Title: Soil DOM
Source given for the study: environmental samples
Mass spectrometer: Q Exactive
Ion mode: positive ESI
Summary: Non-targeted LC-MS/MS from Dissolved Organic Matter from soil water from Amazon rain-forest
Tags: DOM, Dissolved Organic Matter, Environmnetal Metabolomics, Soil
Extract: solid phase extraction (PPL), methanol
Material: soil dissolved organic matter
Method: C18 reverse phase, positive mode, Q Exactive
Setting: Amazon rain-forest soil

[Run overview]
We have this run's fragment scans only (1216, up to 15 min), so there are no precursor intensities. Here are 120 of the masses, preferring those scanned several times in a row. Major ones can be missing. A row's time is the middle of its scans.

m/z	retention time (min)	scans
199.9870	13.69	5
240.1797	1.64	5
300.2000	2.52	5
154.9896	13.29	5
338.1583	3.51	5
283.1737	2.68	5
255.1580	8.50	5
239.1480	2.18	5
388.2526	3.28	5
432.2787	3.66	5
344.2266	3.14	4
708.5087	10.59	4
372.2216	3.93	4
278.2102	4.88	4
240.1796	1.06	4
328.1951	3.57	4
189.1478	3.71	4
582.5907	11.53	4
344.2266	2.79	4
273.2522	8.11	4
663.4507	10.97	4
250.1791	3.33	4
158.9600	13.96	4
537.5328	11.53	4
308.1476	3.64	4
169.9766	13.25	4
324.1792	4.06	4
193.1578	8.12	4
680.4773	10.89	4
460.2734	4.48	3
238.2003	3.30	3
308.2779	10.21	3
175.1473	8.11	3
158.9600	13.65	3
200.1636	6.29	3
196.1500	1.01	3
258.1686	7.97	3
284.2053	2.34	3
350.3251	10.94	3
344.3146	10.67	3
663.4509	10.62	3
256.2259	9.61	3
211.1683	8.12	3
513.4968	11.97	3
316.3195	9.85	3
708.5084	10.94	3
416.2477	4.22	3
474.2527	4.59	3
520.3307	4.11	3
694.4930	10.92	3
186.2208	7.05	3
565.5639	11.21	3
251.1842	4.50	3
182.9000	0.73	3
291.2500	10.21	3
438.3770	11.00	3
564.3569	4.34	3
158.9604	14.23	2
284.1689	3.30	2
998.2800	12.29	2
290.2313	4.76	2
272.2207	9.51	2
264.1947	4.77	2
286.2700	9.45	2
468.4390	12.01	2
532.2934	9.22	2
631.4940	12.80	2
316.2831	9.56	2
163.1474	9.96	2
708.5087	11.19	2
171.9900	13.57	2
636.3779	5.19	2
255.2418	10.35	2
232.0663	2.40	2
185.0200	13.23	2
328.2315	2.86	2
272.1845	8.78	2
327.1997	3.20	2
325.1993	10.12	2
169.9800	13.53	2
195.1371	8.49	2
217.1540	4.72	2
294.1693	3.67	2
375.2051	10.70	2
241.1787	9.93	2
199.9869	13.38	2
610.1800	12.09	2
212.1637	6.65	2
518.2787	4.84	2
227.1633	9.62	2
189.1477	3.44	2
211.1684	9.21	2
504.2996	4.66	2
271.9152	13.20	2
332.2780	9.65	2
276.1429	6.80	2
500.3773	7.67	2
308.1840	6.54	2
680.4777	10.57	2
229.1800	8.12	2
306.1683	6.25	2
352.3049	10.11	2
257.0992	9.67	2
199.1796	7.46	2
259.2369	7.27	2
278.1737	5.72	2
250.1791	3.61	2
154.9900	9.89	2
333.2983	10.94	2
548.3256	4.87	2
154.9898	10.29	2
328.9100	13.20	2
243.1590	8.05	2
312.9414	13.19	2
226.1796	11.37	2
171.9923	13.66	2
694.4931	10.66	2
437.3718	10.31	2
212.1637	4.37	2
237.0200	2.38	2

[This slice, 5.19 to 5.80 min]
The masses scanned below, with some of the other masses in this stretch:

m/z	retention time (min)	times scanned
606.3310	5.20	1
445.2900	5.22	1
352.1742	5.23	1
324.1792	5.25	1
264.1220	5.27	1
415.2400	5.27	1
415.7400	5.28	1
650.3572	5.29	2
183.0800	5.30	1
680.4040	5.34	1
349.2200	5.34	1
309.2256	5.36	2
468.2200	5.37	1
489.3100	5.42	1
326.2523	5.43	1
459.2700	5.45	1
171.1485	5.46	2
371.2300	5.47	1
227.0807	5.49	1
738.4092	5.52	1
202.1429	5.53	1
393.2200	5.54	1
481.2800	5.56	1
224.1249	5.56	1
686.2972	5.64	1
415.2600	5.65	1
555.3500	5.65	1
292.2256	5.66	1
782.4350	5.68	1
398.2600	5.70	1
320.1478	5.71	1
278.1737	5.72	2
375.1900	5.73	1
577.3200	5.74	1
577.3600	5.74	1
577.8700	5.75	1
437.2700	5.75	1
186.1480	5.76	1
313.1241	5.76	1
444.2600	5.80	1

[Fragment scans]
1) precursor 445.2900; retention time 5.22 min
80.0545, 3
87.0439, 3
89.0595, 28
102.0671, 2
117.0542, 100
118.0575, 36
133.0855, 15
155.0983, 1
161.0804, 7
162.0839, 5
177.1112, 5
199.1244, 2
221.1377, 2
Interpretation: Fragments with one fitting formula: 161.0804 C7H13O4+, 133.0855 C6H13O3+, 117.0542 C5H9O3+, 89.0595 C4H9O2+. No formula scored well. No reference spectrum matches.

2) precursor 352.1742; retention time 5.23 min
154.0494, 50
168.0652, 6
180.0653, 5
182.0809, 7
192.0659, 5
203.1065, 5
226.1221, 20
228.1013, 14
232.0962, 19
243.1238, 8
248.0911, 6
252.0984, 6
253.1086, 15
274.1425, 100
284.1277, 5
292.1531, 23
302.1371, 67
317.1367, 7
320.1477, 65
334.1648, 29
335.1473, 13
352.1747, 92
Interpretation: The ion is C18H26NO6+. Estimated probability 1.00.
Annotated peaks: 352.1747: C18H26NO6+ precursor; 335.1473: C18H23O6+; 334.1648: C18H24NO5+; 320.1477: C17H22NO5+; 317.1367: C18H21O5+; 302.1371: C17H20NO4+; 292.1531: C16H22NO4+; 284.1277: C17H18NO3+; 274.1425: C16H20NO3+; 253.1086: C16H15NO2+•; 248.0911: C13H14NO4+; 232.0962: C13H14NO3+; 226.1221: C15H16NO+; 203.1065: C13H15O2+; 182.0809: C9H12NO3+; 180.0653: C9H10NO3+; 168.0652: C8H10NO3+; 154.0494: C7H8NO3+

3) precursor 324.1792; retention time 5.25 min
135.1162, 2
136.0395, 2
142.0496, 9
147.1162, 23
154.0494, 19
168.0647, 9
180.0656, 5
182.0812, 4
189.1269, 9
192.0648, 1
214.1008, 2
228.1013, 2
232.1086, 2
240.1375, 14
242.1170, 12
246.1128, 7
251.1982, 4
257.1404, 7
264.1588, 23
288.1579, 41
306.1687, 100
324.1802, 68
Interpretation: Ion C17H26NO5+, likely [M+H]+ of C17H25NO5; structure open. Estimated probability 0.94.
Annotated peaks: 324.1802: C17H26NO5+ precursor; 306.1687: C17H24NO4+; 288.1579: C17H22NO3+; 264.1588: C15H22NO3+; 242.1170: C15H16NO2+; 240.1375: C16H18NO+; 189.1269: C13H17O+; 182.0812: C9H12NO3+; 180.0656: C9H10NO3+; 168.0647: C8H10NO3+; 154.0494: C7H8NO3+; 147.1162: C11H15+; 142.0496: C6H8NO3+

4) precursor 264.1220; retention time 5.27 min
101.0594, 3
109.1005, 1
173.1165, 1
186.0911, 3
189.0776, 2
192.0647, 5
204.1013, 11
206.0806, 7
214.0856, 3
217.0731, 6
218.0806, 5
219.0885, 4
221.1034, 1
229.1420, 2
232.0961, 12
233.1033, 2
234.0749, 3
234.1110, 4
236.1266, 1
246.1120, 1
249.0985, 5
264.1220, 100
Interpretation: The ion is C14H18NO4+. Estimated probability 0.99.
Annotated peaks: 264.1220: C14H18NO4+ precursor; 249.0985: C13H15NO4+•; 246.1120: C14H16NO3+; 236.1266: C13H18NO3+; 234.1110: C13H16NO3+; 234.0749: C12H12NO4+; 233.1033: C13H15NO3+•; 232.0961: C13H14NO3+; 221.1034: C12H15NO3+•; 219.0885: C12H13NO3+•; 218.0806: C12H12NO3+; 217.0731: C12H11NO3+•; 214.0856: C13H12NO2+; 206.0806: C11H12NO3+; 204.1013: C12H14NO2+; 192.0647: C10H10NO3+; 189.0776: C11H11NO2+•; 186.0911: C12H12NO+; 109.1005: C8H13+; 101.0594: C5H9O2+

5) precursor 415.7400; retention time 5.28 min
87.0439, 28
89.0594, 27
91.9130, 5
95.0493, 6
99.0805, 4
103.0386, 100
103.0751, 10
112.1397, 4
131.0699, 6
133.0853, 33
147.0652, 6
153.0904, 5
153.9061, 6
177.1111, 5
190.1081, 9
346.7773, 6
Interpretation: Fragments with one fitting formula: 133.0853 C6H13O3+, 131.0699 C6H11O3+, 103.0751 C5H11O2+, 103.0386 C4H7O3+, 95.0493 C6H7O+, 89.0594 C4H9O2+, 87.0439 C4H7O2+. No formula scored well. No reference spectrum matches.

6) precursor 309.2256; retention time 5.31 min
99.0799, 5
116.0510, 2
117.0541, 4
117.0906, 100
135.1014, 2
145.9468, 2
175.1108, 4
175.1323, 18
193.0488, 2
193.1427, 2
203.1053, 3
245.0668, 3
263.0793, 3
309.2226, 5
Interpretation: Ion C15H33O6+, likely [M+H]+ of C15H32O6; structure open. Estimated probability 0.97.
Possible structures for C15H32O6 [M+H]+ (probability): PPG (5), CC(O)COC(C)COC(C)COC(C)COC(C)CO 0.20; OCCCOCCCOCCCOCCCOCCCO 0.10; CC(O)COCC(C)OC(C)COCC(C)OC(C)CO 0.08; CC(O)COC(C)COCC(C)OCC(C)OCC(C)O 0.05; CC(O)COCC(C)OCC(C)OCC(C)OCC(C)O (in silico) 0.03; other 0.54
Annotated peaks: 309.2226: C15H33O6+ precursor; 175.1323: C9H19O3+; 117.0906: C6H13O2+; 117.0541: C5H9O3+; 99.0799: C6H11O+

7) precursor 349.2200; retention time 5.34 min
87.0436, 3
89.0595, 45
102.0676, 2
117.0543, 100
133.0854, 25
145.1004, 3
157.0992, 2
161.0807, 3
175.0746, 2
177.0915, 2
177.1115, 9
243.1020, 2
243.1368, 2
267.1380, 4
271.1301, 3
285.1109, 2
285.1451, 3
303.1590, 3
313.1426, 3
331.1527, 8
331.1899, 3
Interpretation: Ranked ion formulas (unconfirmed): C17H33O7+ 0.59. The first would be C17H32O7 as [M+H]+. Under C17H33O7+: assigned product ions: 177.1115 C8H17O4+, 133.0854 C6H13O3+, 117.0543 C5H9O3+, 89.0595 C4H9O2+. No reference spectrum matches.

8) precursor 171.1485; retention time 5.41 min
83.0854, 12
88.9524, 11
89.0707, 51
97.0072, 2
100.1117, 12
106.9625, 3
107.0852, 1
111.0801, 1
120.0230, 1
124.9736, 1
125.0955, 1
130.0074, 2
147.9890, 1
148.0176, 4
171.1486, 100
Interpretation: Ion C9H19N2O+, likely [M+H]+ of C9H18N2O; structure open. Estimated probability 0.93.
Possible structures for C9H18N2O [M+H]+ (probability): 2-amino-N-cyclohexylpropanamide, CC(N)C(=O)NC1CCCCC1 0.08; 2-(methylamino)-N-(1-methylcyclopentyl)acetamide, CNCC(=O)NC1(C)CCCC1 0.04; 1-Cyclohexyl-3-ethylurea, CCNC(=O)NC1CCCCC1 0.04; other 0.84
Annotated peaks: 171.1486: C9H19N2O+ precursor; 100.1117: C6H14N+; 89.0707: C3H9N2O+; 83.0854: C6H11+

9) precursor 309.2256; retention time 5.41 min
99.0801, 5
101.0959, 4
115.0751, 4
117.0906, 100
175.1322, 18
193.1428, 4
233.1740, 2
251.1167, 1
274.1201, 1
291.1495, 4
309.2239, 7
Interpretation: The ion is C15H33O6+. Estimated probability 1.00.
Annotated peaks: 309.2239: C15H33O6+ precursor; 175.1322: C9H19O3+; 117.0906: C6H13O2+; 115.0751: C6H11O2+; 99.0801: C6H11O+

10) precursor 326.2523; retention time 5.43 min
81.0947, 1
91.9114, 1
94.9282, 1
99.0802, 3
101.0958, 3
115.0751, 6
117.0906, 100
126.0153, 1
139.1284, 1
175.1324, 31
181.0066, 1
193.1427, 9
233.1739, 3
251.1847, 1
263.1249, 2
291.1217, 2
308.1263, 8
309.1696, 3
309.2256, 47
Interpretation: Comes out with scan 6, and the two masses fit one molecule, C15H32O6, as [M+H]+ there and [M+NH4]+ here. [M+NH4]+ of C15H32O6; a weak lead is PPG (5), CC(O)COC(C)COC(C)COC(C)COC(C)CO or something close to it. Estimated probability 0.57. Likely class: Organooxygen compounds.
Possible structures for C15H32O6 [M+NH4]+ (probability): PPG (5), CC(O)COC(C)COC(C)COC(C)COC(C)CO 0.33; OCCCOCCCOCCCOCCCOCCCO 0.22; CC(O)COCC(C)OCC(C)OCC(C)OCC(C)O (in silico) 0.06; CC(O)COC(C)COCC(C)OCC(C)OCC(C)O 0.04; CC(O)COCC(C)OC(C)COCC(C)OC(C)CO 0.03; other 0.32
Annotated peaks: 309.2256: C15H33O6+; 193.1427: C9H21O4+; 175.1324: C9H19O3+; 117.0906: C6H13O2+; 115.0751: C6H11O2+

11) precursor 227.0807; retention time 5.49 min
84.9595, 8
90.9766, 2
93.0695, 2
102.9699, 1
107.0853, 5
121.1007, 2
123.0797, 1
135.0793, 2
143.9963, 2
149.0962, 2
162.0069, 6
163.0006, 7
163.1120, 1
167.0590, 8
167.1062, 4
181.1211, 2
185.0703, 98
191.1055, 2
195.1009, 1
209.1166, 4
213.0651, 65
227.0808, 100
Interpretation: [M+H]+ of C13H10N2O2; best candidate, uncertain: methyl 9H-pyrido[3,4-b]indole-3-carboxylate, COC(=O)c1cc2c(cn1)[nH]c1ccccc12. Estimated probability 0.61.
Possible structures for C13H10N2O2 [M+H]+ (probability): methyl 9H-pyrido[3,4-b]indole-3-carboxylate, COC(=O)c1cc2c(cn1)[nH]c1ccccc12 0.61; COC(=O)c1nccc2c1[nH]c1ccccc12 0.12; other 0.27
Annotated peaks: 227.0808: C13H11N2O2+ precursor; 213.0651: C12H9N2O2+; 185.0703: C11H9N2O+; 167.0590: C11H7N2+

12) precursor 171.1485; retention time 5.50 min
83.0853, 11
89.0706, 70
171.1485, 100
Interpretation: Ion C9H19N2O+, likely [M+H]+ of C9H18N2O; structure open. Estimated probability 0.93.
Possible structures for C9H18N2O [M+H]+ (probability): 2-amino-N-cyclohexylpropanamide, CC(N)C(=O)NC1CCCCC1 0.08; 2-(methylamino)-N-(1-methylcyclopentyl)acetamide, CNCC(=O)NC1(C)CCCC1 0.04; 1-Cyclohexyl-3-ethylurea, CCNC(=O)NC1CCCCC1 0.04; other 0.84
Annotated peaks: 171.1485: C9H19N2O+ precursor; 89.0706: C3H9N2O+; 83.0853: C6H11+

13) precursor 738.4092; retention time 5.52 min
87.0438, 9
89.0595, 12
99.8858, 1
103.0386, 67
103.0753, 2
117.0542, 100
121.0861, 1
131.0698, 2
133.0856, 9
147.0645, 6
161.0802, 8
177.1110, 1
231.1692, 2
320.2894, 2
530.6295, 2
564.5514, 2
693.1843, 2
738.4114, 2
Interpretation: [M+NH4]+ of C31H60O18; best candidate, uncertain: COC(=O)COCCOCCOCCOCCOCCOCCOCCOCCOCCOCCOCCOCCOCCOCC(=O)O. Estimated probability 0.54.
Possible structures for C31H60O18 [M+NH4]+ (probability): COC(=O)COCCOCCOCCOCCOCCOCCOCCOCCOCCOCCOCCOCCOCCOCC(=O)O 0.54; other 0.46
Annotated peaks: 738.4114: C31H64NO18+ precursor; 161.0802: C7H13O4+; 147.0645: C6H11O4+; 133.0856: C6H13O3+; 117.0542: C5H9O3+; 103.0386: C4H7O3+; 89.0595: C4H9O2+; 87.0438: C4H7O2+

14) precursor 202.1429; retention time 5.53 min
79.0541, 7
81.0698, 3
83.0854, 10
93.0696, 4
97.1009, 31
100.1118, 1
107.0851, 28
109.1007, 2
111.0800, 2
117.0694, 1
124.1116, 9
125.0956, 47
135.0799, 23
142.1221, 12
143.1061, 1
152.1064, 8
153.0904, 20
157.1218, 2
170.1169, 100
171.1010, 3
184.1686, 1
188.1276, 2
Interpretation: The ion is C10H20NO3+. Estimated probability 1.00.
Annotated peaks: 170.1169: C9H16NO2+; 153.0904: C9H13O2+; 152.1064: C9H14NO+; 142.1221: C8H16NO+; 135.0799: C9H11O+; 125.0956: C8H13O+; 124.1116: C8H14N+; 107.0851: C8H11+; 97.1009: C7H13+; 93.0696: C7H9+; 83.0854: C6H11+; 79.0541: C6H7+

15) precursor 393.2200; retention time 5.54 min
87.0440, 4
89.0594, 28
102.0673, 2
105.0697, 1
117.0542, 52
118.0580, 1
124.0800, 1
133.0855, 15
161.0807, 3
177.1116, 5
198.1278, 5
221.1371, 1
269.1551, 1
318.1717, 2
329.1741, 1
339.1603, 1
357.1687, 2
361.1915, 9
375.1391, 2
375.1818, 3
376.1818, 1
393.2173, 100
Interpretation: Fragments with one fitting formula: 133.0855 C6H13O3+, 117.0542 C5H9O3+, 89.0594 C4H9O2+, 87.0440 C4H7O2+. No formula scored well. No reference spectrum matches.

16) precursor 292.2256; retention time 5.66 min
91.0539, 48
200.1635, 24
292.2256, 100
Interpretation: Ion C18H30NO2+, likely [M+H]+ of C18H29NO2; structure open. Estimated probability 0.92.
Annotated peaks: 292.2256: C18H30NO2+ precursor; 200.1635: C11H22NO2+; 91.0539: C7H7+

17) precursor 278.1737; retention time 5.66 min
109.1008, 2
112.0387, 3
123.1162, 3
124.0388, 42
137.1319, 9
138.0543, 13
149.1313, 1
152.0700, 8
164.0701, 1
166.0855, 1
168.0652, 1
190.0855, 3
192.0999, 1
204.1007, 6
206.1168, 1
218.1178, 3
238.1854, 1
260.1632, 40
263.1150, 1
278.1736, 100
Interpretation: Ion C16H24NO3+, likely [M+H]+ of C16H23NO3; structure open. Estimated probability 0.99.
Annotated peaks: 278.1736: C16H24NO3+ precursor; 260.1632: C16H22NO2+; 204.1007: C12H14NO2+; 190.0855: C11H12NO2+; 152.0700: C8H10NO2+; 138.0543: C7H8NO2+; 137.1319: C10H17+; 124.0388: C6H6NO2+; 123.1162: C9H15+; 112.0387: C5H6NO2+; 109.1008: C8H13+

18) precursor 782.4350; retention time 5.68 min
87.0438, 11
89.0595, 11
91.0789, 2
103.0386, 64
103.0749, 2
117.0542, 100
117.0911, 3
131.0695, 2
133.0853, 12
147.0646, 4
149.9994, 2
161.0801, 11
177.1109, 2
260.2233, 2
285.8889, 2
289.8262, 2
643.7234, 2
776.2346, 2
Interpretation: [M+NH4]+ of C33H64O19; best candidate, uncertain: COC(=O)COCCOCCOCCOCCOCCOCCOCCOCCOCCOCCOCCOCCOCCOCCOCC(=O)O. Estimated probability 0.66.
Possible structures for C33H64O19 [M+NH4]+ (probability): COC(=O)COCCOCCOCCOCCOCCOCCOCCOCCOCCOCCOCCOCCOCCOCCOCC(=O)O 0.66; other 0.34
Annotated peaks: 161.0801: C7H13O4+; 133.0853: C6H13O3+; 117.0542: C5H9O3+; 103.0386: C4H7O3+; 89.0595: C4H9O2+; 87.0438: C4H7O2+

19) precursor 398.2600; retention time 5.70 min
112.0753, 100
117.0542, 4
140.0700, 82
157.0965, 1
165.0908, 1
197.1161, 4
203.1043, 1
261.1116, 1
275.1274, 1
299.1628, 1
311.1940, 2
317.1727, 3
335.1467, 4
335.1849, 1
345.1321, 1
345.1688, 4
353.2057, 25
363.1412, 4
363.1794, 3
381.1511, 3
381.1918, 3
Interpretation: Fragments with one fitting formula: 140.0700 C7H10NO2+, 112.0753 C6H10NO+. No formula scored well. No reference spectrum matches.

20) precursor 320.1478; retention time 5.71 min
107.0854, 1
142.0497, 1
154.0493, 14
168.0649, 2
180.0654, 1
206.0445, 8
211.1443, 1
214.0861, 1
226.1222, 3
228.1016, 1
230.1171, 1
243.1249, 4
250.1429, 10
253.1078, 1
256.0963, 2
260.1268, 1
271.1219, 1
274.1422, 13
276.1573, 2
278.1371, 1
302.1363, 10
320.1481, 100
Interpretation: Ion C17H22NO5+, likely [M+H]+ of C17H21NO5; structure open. Estimated probability 0.86.
Annotated peaks: 320.1481: C17H22NO5+ precursor; 302.1363: C17H20NO4+; 278.1371: C15H20NO4+; 276.1573: C16H22NO3+; 274.1422: C16H20NO3+; 260.1268: C15H18NO3+; 256.0963: C15H14NO3+; 253.1078: C16H15NO2+•; 250.1429: C14H20NO3+; 243.1249: C15H17NO2+•; 230.1171: C14H16NO2+; 228.1016: C14H14NO2+; 226.1222: C15H16NO+; 214.0861: C13H12NO2+; 206.0445: C10H8NO4+; 180.0654: C9H10NO3+; 168.0649: C8H10NO3+; 154.0493: C7H8NO3+; 142.0497: C6H8NO3+; 107.0854: C8H11+

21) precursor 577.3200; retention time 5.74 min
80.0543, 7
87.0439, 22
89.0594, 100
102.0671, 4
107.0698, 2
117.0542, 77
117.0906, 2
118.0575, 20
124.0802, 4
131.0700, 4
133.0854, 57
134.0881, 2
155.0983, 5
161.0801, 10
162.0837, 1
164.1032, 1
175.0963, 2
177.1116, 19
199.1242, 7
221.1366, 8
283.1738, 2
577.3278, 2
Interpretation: Ranked ion formulas (unconfirmed): C28H49O12+ 0.73. The first would be C28H48O12 as [M+H]+. Under C28H49O12+: fragments: 221.1366 C10H21O5+, 177.1116 C8H17O4+, 161.0801 C7H13O4+, 133.0854 C6H13O3+, 131.0700 C6H11O3+, 117.0542 C5H9O3+, 89.0594 C4H9O2+, 87.0439 C4H7O2+. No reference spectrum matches.

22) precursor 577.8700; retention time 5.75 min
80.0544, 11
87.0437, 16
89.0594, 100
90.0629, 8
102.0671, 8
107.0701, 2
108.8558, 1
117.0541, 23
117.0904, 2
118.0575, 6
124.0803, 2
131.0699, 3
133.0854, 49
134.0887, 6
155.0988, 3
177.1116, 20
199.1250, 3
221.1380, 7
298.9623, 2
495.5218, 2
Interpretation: Fragments with one fitting formula: 133.0854 C6H13O3+, 117.0541 C5H9O3+, 89.0594 C4H9O2+, 87.0437 C4H7O2+. No formula scored well. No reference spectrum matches.

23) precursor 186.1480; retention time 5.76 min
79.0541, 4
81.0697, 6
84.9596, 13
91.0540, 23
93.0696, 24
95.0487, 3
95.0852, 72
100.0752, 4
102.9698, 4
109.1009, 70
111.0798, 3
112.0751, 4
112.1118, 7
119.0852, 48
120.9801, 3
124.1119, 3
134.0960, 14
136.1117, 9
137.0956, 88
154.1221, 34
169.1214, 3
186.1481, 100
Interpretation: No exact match. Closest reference: gabapentin, NCC1(CC(=O)O)CCCCC1 ([M+H]+ 172.1332), shifted by +14.0157 (+CH2). 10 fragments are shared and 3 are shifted. That gives C10H19NO2 ([M+H]+). The scaffold is a hypothesis.
Annotated peaks: 186.1481: C10H20NO2+ precursor; 154.1221: C9H16NO+; 137.0956: C9H13O+; 136.1117: C9H14N+; 124.1119: C8H14N+; 119.0852: C9H11+; 112.1118: C7H14N+; 109.1009: C8H13+; 95.0852: C7H11+; 93.0696: C7H9+; 91.0540: C7H7+; 81.0697: C6H9+; 79.0541: C6H7+

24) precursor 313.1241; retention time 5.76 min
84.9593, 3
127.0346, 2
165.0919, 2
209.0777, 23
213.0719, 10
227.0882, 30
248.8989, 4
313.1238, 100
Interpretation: Ion C13H22NaO7+, likely [M+Na]+ of C13H22O7; structure open. Estimated probability 0.98.
Possible structures for C13H22O7 [M+Na]+ (probability): COC(=O)CC(C)OC(=O)CC(C)OC(=O)CC(C)O 0.13; other 0.87
Annotated peaks: 313.1238: C13H22NaO7+ precursor; 227.0882: C9H16NaO5+; 213.0719: C8H14NaO5+; 209.0777: C9H14NaO4+

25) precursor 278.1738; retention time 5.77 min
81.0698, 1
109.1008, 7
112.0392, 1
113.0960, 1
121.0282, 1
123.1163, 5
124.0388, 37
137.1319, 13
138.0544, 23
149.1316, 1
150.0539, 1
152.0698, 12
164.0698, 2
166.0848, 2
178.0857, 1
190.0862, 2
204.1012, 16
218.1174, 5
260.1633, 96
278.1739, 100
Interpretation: Ion C16H24NO3+, likely [M+H]+ of C16H23NO3; structure open. Estimated probability 0.99.
Annotated peaks: 278.1739: C16H24NO3+ precursor; 260.1633: C16H22NO2+; 218.1174: C13H16NO2+; 204.1012: C12H14NO2+; 152.0698: C8H10NO2+; 138.0544: C7H8NO2+; 137.1319: C10H17+; 124.0388: C6H6NO2+; 123.1163: C9H15+; 109.1008: C8H13+

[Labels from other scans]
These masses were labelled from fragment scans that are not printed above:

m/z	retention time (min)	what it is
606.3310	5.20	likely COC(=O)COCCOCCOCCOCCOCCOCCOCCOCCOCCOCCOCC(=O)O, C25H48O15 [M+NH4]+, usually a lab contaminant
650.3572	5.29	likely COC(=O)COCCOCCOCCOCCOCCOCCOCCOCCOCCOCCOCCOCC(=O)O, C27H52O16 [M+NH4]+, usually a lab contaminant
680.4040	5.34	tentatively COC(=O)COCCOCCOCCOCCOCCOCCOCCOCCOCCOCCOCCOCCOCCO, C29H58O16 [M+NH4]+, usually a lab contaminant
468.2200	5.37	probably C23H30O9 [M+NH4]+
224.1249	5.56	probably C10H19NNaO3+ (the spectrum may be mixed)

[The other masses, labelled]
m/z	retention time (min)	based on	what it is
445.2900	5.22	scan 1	unassigned
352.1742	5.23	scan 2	C18H26NO6+
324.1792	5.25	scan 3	probably C17H25NO5 [M+H]+
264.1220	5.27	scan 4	C14H18NO4+
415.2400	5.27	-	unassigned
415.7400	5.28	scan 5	unassigned
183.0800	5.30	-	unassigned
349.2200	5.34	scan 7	unassigned
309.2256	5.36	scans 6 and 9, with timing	probably [M+H]+ of the molecule that gives 326.2523 (tentatively PPG (5) or an isomer), usually a lab contaminant
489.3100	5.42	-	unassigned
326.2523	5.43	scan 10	tentatively PPG (5) or an isomer, C15H32O6 [M+NH4]+, usually a lab contaminant
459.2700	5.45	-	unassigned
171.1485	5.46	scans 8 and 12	probably C9H18N2O [M+H]+
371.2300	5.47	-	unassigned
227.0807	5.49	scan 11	tentatively methyl 9H-pyrido[3,4-b]indole-3-carboxylate, C13H10N2O2 [M+H]+
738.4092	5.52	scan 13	tentatively COC(=O)COCCOCCOCCOCCOCCOCCOCCOCCOCCOCCOCCOCCOCCOCC(=O)O, C31H60O18 [M+NH4]+, usually a lab contaminant
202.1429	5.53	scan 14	C10H20NO3+
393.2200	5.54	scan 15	unassigned
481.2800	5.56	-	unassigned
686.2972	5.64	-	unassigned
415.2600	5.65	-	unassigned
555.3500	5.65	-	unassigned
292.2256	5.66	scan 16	probably C18H29NO2 [M+H]+
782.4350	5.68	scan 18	tentatively COC(=O)COCCOCCOCCOCCOCCOCCOCCOCCOCCOCCOCCOCCOCCOCCOCC(=O)O, C33H64O19 [M+NH4]+, usually a lab contaminant
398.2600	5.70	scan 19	unassigned
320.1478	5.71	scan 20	probably C17H21NO5 [M+H]+
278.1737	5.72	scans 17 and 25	probably C16H23NO3 [M+H]+
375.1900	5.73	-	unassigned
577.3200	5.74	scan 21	unassigned
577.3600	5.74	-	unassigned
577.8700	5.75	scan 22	unassigned
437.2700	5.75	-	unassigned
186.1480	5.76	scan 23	probably C10H19NO2 [M+H]+
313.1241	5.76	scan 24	probably C13H22O7 [M+Na]+
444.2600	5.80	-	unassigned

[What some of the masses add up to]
- At 5.43 min, 2 masses probably come from one molecule, tentatively PPG (5) or an isomer (C15H32O6), usually a lab contaminant: 326.2523 [M+NH4]+ and 309.2256 [M+H]+.